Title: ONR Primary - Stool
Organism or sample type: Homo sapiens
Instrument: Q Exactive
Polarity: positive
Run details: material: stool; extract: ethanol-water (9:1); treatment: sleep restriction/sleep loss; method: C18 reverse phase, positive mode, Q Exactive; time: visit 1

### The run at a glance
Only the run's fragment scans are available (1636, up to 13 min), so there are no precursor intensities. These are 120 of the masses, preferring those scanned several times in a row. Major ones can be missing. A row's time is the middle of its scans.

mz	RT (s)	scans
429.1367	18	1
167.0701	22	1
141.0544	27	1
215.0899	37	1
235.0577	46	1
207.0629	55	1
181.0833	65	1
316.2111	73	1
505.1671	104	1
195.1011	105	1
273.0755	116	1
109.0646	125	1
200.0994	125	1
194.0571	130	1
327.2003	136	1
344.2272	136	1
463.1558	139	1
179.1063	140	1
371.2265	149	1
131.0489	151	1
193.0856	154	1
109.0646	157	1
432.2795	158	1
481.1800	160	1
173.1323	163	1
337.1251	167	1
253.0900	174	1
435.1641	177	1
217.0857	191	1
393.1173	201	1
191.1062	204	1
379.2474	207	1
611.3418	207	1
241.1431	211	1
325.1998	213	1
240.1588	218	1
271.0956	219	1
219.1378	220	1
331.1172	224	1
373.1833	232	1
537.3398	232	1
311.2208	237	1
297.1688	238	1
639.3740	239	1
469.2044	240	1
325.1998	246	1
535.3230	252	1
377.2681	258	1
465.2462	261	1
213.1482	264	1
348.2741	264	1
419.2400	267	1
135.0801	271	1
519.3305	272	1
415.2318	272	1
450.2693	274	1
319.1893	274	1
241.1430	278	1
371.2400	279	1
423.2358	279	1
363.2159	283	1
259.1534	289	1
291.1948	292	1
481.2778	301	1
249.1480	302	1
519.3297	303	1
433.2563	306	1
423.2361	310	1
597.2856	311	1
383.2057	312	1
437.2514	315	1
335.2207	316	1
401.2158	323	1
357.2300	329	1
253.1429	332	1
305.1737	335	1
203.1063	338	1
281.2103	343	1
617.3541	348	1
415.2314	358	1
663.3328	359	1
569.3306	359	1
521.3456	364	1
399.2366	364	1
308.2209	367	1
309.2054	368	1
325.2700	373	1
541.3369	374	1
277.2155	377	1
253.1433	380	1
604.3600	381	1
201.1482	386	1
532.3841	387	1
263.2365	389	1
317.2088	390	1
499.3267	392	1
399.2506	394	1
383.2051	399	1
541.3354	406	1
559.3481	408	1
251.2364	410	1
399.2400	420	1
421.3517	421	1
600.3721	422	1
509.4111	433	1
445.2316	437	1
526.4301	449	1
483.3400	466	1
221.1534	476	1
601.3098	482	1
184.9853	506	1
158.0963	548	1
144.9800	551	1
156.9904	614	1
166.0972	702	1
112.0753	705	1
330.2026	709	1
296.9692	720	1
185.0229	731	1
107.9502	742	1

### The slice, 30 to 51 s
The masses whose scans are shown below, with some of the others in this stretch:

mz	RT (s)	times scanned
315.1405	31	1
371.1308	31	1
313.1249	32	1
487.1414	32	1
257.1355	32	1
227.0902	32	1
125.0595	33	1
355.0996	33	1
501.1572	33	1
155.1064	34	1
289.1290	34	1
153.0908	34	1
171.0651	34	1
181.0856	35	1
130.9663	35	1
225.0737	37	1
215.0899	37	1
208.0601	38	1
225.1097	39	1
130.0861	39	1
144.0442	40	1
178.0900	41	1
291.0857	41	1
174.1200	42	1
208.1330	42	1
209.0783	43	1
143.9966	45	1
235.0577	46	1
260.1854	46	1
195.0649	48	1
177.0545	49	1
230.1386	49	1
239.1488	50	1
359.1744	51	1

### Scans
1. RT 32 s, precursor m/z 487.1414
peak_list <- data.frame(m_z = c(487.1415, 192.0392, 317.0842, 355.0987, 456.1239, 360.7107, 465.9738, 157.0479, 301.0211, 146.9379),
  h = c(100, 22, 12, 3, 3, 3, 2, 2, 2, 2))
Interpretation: Ion formula probably C19H28NaO13+. (p = 0.81).
Peak formulas, by exact mass:
- 157.0479 = C5H10NaO4+
- 192.0392 = C8H9NaO4+•
- 317.0842 = C11H18NaO9+ (C8H10O4 lost)
- 355.0987 = C14H20NaO9+ (C5H8O4 lost)
- 456.1239 = C18H25NaO12+•
- 487.1415 = precursor

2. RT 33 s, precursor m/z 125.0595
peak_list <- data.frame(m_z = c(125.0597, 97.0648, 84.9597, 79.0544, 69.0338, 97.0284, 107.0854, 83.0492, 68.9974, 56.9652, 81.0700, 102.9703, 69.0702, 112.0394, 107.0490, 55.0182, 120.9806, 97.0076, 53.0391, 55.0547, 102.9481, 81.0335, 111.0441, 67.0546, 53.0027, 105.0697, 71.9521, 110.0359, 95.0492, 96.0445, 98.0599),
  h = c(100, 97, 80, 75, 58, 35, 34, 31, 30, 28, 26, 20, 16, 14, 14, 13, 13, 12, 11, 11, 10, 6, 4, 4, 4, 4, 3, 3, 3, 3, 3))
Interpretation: Composition C7H9O2+; not identified further. (p = 1.00).
Peak formulas, by exact mass:
- 53.0391 = C4H5+ (C3H4O2 lost)
- 55.0182 = C3H3O+ (C4H6O lost)
- 55.0547 = C4H7+ (C3H2O2 lost)
- 67.0546 = C5H7+ (C2H2O2 lost)
- 68.9974 = C3HO2+ (C4H8 lost)
- 69.0338 = C4H5O+ (C3H4O lost)
- 69.0702 = C5H9+ (C2O2 lost)
- 79.0544 = C6H7+ (CH2O2 lost)
- 81.0335 = C5H5O+ (C2H4O lost)
- 81.0700 = C6H9+ (CO2 lost)
- 83.0492 = C5H7O+ (C2H2O lost)
- 97.0284 = C5H5O2+ (C2H4 lost)
- 97.0648 = C6H9O+ (CO lost)
- 107.0490 = C7H7O+ (H2O lost)
- 111.0441 = C6H7O2+ (CH2 lost)
- 125.0597 = precursor

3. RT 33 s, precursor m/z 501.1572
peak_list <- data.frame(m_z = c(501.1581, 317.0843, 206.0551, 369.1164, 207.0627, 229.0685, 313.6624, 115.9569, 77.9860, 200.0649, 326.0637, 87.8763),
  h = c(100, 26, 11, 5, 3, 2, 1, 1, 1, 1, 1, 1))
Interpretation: Tentatively COc1cc(OC)c(OC2OC(COC3OCC(O)(CO)C3O)C(O)C(O)C2O)c(OC)c1 or a related isomer (C20H30O13, [M+Na]+). (p = 0.50). Class: Organooxygen compounds.
Peak formulas, by exact mass:
- 206.0551 = C9H11NaO4+•
- 207.0627 = C9H12NaO4+
- 229.0685 = C8H14NaO6+
- 317.0843 = C11H18NaO9+ (C9H12O4 lost)
- 369.1164 = C15H22NaO9+ (C5H8O4 lost)
- 501.1581 = precursor

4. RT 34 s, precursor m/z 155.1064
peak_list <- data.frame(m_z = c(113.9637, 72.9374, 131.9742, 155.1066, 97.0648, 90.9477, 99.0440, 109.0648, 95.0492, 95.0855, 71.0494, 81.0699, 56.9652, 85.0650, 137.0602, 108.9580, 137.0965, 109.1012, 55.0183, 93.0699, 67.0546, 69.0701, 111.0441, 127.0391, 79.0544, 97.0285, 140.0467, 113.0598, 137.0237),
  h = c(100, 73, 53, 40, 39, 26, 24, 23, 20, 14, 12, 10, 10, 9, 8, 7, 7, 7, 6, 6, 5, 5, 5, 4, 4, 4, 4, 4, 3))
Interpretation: C9H15O2+; most likely C9H14O2 as [M+H]+. No structure assigned. Much of the strong signal is not assigned to this ion.

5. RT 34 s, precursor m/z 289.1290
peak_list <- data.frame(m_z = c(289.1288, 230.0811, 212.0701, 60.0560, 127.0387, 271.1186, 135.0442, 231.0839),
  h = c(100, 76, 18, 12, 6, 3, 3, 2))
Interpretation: Ion formula probably C14H17N4O3+. (p = 0.63).
Peak formulas, by exact mass:
- 127.0387 = C6H7O3+ (C8H10N4 lost)
- 212.0701 = C13H10NO2+ (CH7N3O lost)
- 230.0811 = C13H12NO3+ (CH5N3 lost)
- 289.1288 = precursor

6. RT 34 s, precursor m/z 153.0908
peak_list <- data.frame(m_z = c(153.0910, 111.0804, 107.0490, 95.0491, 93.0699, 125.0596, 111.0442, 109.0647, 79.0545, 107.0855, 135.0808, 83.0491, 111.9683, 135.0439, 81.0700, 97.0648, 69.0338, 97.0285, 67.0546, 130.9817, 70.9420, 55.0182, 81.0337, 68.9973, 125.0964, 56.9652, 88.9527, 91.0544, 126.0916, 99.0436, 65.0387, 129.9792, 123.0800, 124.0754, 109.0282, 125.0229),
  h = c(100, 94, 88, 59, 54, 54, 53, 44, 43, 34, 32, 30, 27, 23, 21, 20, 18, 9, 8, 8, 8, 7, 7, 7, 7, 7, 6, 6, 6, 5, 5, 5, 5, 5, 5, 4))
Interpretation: Composition C9H13O2+; not identified further. (p = 1.00).
Peak formulas, by exact mass:
- 55.0182 = C3H3O+ (C6H10O lost)
- 65.0387 = C5H5+ (C4H8O2 lost)
- 67.0546 = C5H7+ (C4H6O2 lost)
- 68.9973 = C3HO2+ (C6H12 lost)
- 69.0338 = C4H5O+ (C5H8O lost)
- 79.0545 = C6H7+ (C3H6O2 lost)
- 81.0337 = C5H5O+ (C4H8O lost)
- 81.0700 = C6H9+ (C3H4O2 lost)
- 83.0491 = C5H7O+ (C4H6O lost)
- 91.0544 = C7H7+ (C2H6O2 lost)
- 93.0699 = C7H9+ (C2H4O2 lost)
- 95.0491 = C6H7O+ (C3H6O lost)
- 97.0285 = C5H5O2+ (C4H8 lost)
- 97.0648 = C6H9O+ (C3H4O lost)
- 99.0436 = C5H7O2+ (C4H6 lost)
- 107.0490 = C7H7O+ (C2H6O lost)
- 107.0855 = C8H11+ (CH2O2 lost)
- 109.0282 = C6H5O2+ (C3H8 lost)
- 109.0647 = C7H9O+ (C2H4O lost)
- 111.0442 = C6H7O2+ (C3H6 lost)
- 111.0804 = C7H11O+ (C2H2O lost)
- 125.0596 = C7H9O2+ (C2H4 lost)
- 153.0910 = precursor

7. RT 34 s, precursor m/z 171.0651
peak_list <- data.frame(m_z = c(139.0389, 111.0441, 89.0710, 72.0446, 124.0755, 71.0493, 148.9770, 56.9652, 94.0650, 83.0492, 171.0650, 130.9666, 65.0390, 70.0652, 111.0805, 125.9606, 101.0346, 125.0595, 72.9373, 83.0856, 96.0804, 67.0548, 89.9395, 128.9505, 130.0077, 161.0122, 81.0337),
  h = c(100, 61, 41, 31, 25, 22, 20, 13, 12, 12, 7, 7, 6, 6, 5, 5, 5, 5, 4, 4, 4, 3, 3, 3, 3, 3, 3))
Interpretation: C8H11O4+; most likely C8H10O4 as [M+H]+. No structure assigned. (p = 0.95).
Peak formulas, by exact mass:
- 65.0390 = C5H5+ (C3H6O4 lost)
- 71.0493 = C4H7O+ (C4H4O3 lost)
- 83.0492 = C5H7O+ (C3H4O3 lost)
- 83.0856 = C6H11+ (C2O4 lost)
- 111.0441 = C6H7O2+ (C2H4O2 lost)
- 125.0595 = C7H9O2+ (CH2O2 lost)
- 139.0389 = C7H7O3+ (CH4O lost)
- 171.0650 = precursor

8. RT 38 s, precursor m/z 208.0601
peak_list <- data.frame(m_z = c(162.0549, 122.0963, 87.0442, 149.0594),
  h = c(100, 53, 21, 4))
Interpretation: C10H10NO4+; most likely C10H9NO4 as [M+H]+. No structure assigned. (p = 0.94).
Peak formulas, by exact mass:
- 87.0442 = C4H7O2+ (C6H3NO2 lost)
- 149.0594 = C9H9O2+ (CHNO2 lost)
- 162.0549 = C9H8NO2+ (CH2O2 lost)
Candidates for C10H9NO4 [M+H]+, with the chance of each:
- 0.04 2-(5,6-dihydroxy-1H-indol-3-yl)acetic acid, O=C(O)Cc1c[nH]c2cc(O)c(O)cc12
- 0.03 JS-1, O=C(O)C1Cc2cc(O)c(O)cc2C=N1
- 0.03 6,7-dihydro-5H-[1,3]dioxolo[4,5-f]indole-6-carboxylic acid, O=C(O)C1Cc2cc3c(cc2N1)OCO3
- 0.90 other

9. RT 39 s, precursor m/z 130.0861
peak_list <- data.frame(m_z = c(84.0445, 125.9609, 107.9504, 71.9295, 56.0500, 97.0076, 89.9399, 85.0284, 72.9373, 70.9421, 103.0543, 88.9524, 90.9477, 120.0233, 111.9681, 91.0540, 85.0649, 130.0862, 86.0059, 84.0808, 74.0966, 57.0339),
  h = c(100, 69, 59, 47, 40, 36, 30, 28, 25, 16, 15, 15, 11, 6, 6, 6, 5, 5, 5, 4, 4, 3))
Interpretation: C6H12NO2+; most likely C6H11NO2 as [M+H]+. No structure assigned. Much of the strong signal is not assigned to this ion.

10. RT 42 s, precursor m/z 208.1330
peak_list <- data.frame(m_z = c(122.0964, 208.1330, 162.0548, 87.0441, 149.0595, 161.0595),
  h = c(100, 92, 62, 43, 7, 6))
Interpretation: Composition C12H18NO2+; not identified further. This scan alone may not settle the call. (p = 0.94).
Peak formulas, by exact mass:
- 87.0441 = C4H7O2+ (C8H11N lost)
- 122.0964 = C8H12N+ (C4H6O2 lost)
- 149.0595 = C9H9O2+ (C3H9N lost)
- 208.1330 = precursor
Candidates for C12H18NO2 [M]+, with the chance of each:
- 0.19 4-(2,4,6-trimethylpyridin-1-ium-1-yl)butanoic acid, Cc1cc(C)[n+](CCCC(=O)O)c(C)c1
- 0.81 other

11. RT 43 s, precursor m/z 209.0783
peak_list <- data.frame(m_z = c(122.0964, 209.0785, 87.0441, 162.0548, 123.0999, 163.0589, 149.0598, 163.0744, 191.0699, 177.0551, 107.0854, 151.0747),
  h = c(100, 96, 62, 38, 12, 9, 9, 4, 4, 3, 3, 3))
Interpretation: By mass alone: 87.0441 C4H7O2+.

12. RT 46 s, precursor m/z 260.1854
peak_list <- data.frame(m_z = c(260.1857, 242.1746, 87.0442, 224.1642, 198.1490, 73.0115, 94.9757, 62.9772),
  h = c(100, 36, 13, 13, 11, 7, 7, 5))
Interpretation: Composition C13H26NO4+; not identified further. (p = 1.00).
Peak formulas, by exact mass:
- 87.0442 = C4H7O2+ (C9H19NO2 lost)
- 198.1490 = C11H20NO2+ (C2H6O2 lost)
- 224.1642 = C13H22NO2+ (2 H2O lost)
- 242.1746 = C13H24NO3+ (H2O lost)
- 260.1857 = precursor

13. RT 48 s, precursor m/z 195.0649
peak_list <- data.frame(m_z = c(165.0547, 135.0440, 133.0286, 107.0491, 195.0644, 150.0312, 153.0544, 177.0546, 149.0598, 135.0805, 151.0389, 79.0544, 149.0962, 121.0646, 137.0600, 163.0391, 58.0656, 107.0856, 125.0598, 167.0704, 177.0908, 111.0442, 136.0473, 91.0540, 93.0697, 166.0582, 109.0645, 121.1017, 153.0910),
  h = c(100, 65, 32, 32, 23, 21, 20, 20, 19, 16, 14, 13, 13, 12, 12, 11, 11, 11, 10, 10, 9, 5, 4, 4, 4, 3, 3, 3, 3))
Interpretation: C10H11O4+; most likely C10H10O4 as [M+H]+. No structure assigned. (p = 0.80).
Peak formulas, by exact mass:
- 79.0544 = C6H7+ (C4H4O4 lost)
- 91.0540 = C7H7+ (C3H4O4 lost)
- 107.0491 = C7H7O+ (C3H4O3 lost)
- 107.0856 = C8H11+ (C2O4 lost)
- 111.0442 = C6H7O2+ (C4H4O2 lost)
- 121.0646 = C8H9O+ (C2H2O3 lost)
- 125.0598 = C7H9O2+ (C3H2O2 lost)
- 133.0286 = C8H5O2+ (C2H6O2 lost)
- 135.0440 = C8H7O2+ (C2H4O2 lost)
- 137.0600 = C8H9O2+ (C2H2O2 lost)
- 149.0598 = C9H9O2+ (CH2O2 lost)
- 150.0312 = C8H6O3+•
- 151.0389 = C8H7O3+ (C2H4O lost)
- 153.0544 = C8H9O3+ (C2H2O lost)
- 163.0391 = C9H7O3+ (CH4O lost)
- 165.0547 = C9H9O3+ (CH2O lost)
- 167.0704 = C9H11O3+ (CO lost)
- 177.0546 = C10H9O3+ (H2O lost)
- 195.0644 = precursor

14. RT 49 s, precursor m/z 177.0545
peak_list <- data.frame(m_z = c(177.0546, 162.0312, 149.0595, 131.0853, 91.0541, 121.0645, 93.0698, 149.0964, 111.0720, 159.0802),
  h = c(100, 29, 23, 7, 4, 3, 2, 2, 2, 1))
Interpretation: Composition C10H9O3+; not identified further. (p = 0.99).
Peak formulas, by exact mass:
- 91.0541 = C7H7+ (C3H2O3 lost)
- 93.0698 = C7H9+ (C3O3 lost)
- 121.0645 = C8H9O+ (C2O2 lost)
- 149.0595 = C9H9O2+ (CO lost)
- 162.0312 = C9H6O3+•
- 177.0546 = precursor

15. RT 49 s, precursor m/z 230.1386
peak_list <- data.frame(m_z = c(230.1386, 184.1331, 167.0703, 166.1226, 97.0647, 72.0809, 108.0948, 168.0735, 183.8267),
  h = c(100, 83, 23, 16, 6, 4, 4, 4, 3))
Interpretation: C11H20NO4+; most likely C11H19NO4 as [M+H]+. No structure assigned. (p = 0.94). Class: Carboxylic acids and derivatives.
Peak formulas, by exact mass:
- 72.0809 = C4H10N+ (C7H10O4 lost)
- 97.0647 = C6H9O+ (C5H11NO3 lost)
- 166.1226 = C10H16NO+ (CH2O2 + H2O lost)
- 167.0703 = C9H11O3+
- 184.1331 = C10H18NO2+ (CH2O2 lost)
- 230.1386 = precursor
Candidates for C11H19NO4 [M+H]+, with the chance of each:
- 0.24 1-(5-carboxypentyl)pyrrolidine-2-carboxylic acid, O=C(O)CCCCCN1CCCC1C(=O)O
- 0.13 CC(C)CC(C(=O)O)N1CCCC1C(=O)O
- 0.05 O=C(O)CCCC(NC1CCCC1)C(=O)O
- 0.03 C=CCCCNC(CCCC(=O)O)C(=O)O (in silico)
- 0.55 other

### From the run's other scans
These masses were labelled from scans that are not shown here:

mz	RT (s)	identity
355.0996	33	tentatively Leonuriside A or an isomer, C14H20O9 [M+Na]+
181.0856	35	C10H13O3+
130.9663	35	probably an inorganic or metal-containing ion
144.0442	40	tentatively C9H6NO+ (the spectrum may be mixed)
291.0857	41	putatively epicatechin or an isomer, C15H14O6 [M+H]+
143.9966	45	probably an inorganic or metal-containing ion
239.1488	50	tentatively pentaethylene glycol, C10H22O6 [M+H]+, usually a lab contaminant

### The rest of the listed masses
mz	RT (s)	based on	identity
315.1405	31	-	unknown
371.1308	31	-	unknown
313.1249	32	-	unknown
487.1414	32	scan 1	tentatively C19H28NaO13+
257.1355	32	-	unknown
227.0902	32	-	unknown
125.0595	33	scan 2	C7H9O2+
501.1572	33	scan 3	tentatively COc1cc(OC)c(OC2OC(COC3OCC(O)(CO)C3O)C(O)C(O)C2O)c(OC)c1 or an isomer, C20H30O13 [M+Na]+
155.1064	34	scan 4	probably C9H14O2 [M+H]+ (the spectrum may be mixed)
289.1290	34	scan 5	tentatively C14H17N4O3+
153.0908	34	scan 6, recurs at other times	C9H13O2+ (perhaps background, or a peak's tail)
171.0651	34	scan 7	probably C8H10O4 [M+H]+
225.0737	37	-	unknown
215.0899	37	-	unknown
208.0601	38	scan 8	probably C10H9NO4 [M+H]+
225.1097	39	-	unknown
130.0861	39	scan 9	probably C6H11NO2 [M+H]+ (the spectrum may be mixed)
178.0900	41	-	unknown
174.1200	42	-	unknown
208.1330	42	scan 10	probably C12H18NO2+
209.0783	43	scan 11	unknown
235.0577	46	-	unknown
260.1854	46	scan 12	C13H26NO4+
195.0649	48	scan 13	probably C10H10O4 [M+H]+
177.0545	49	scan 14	C10H9O3+
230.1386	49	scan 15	probably C11H19NO4 [M+H]+
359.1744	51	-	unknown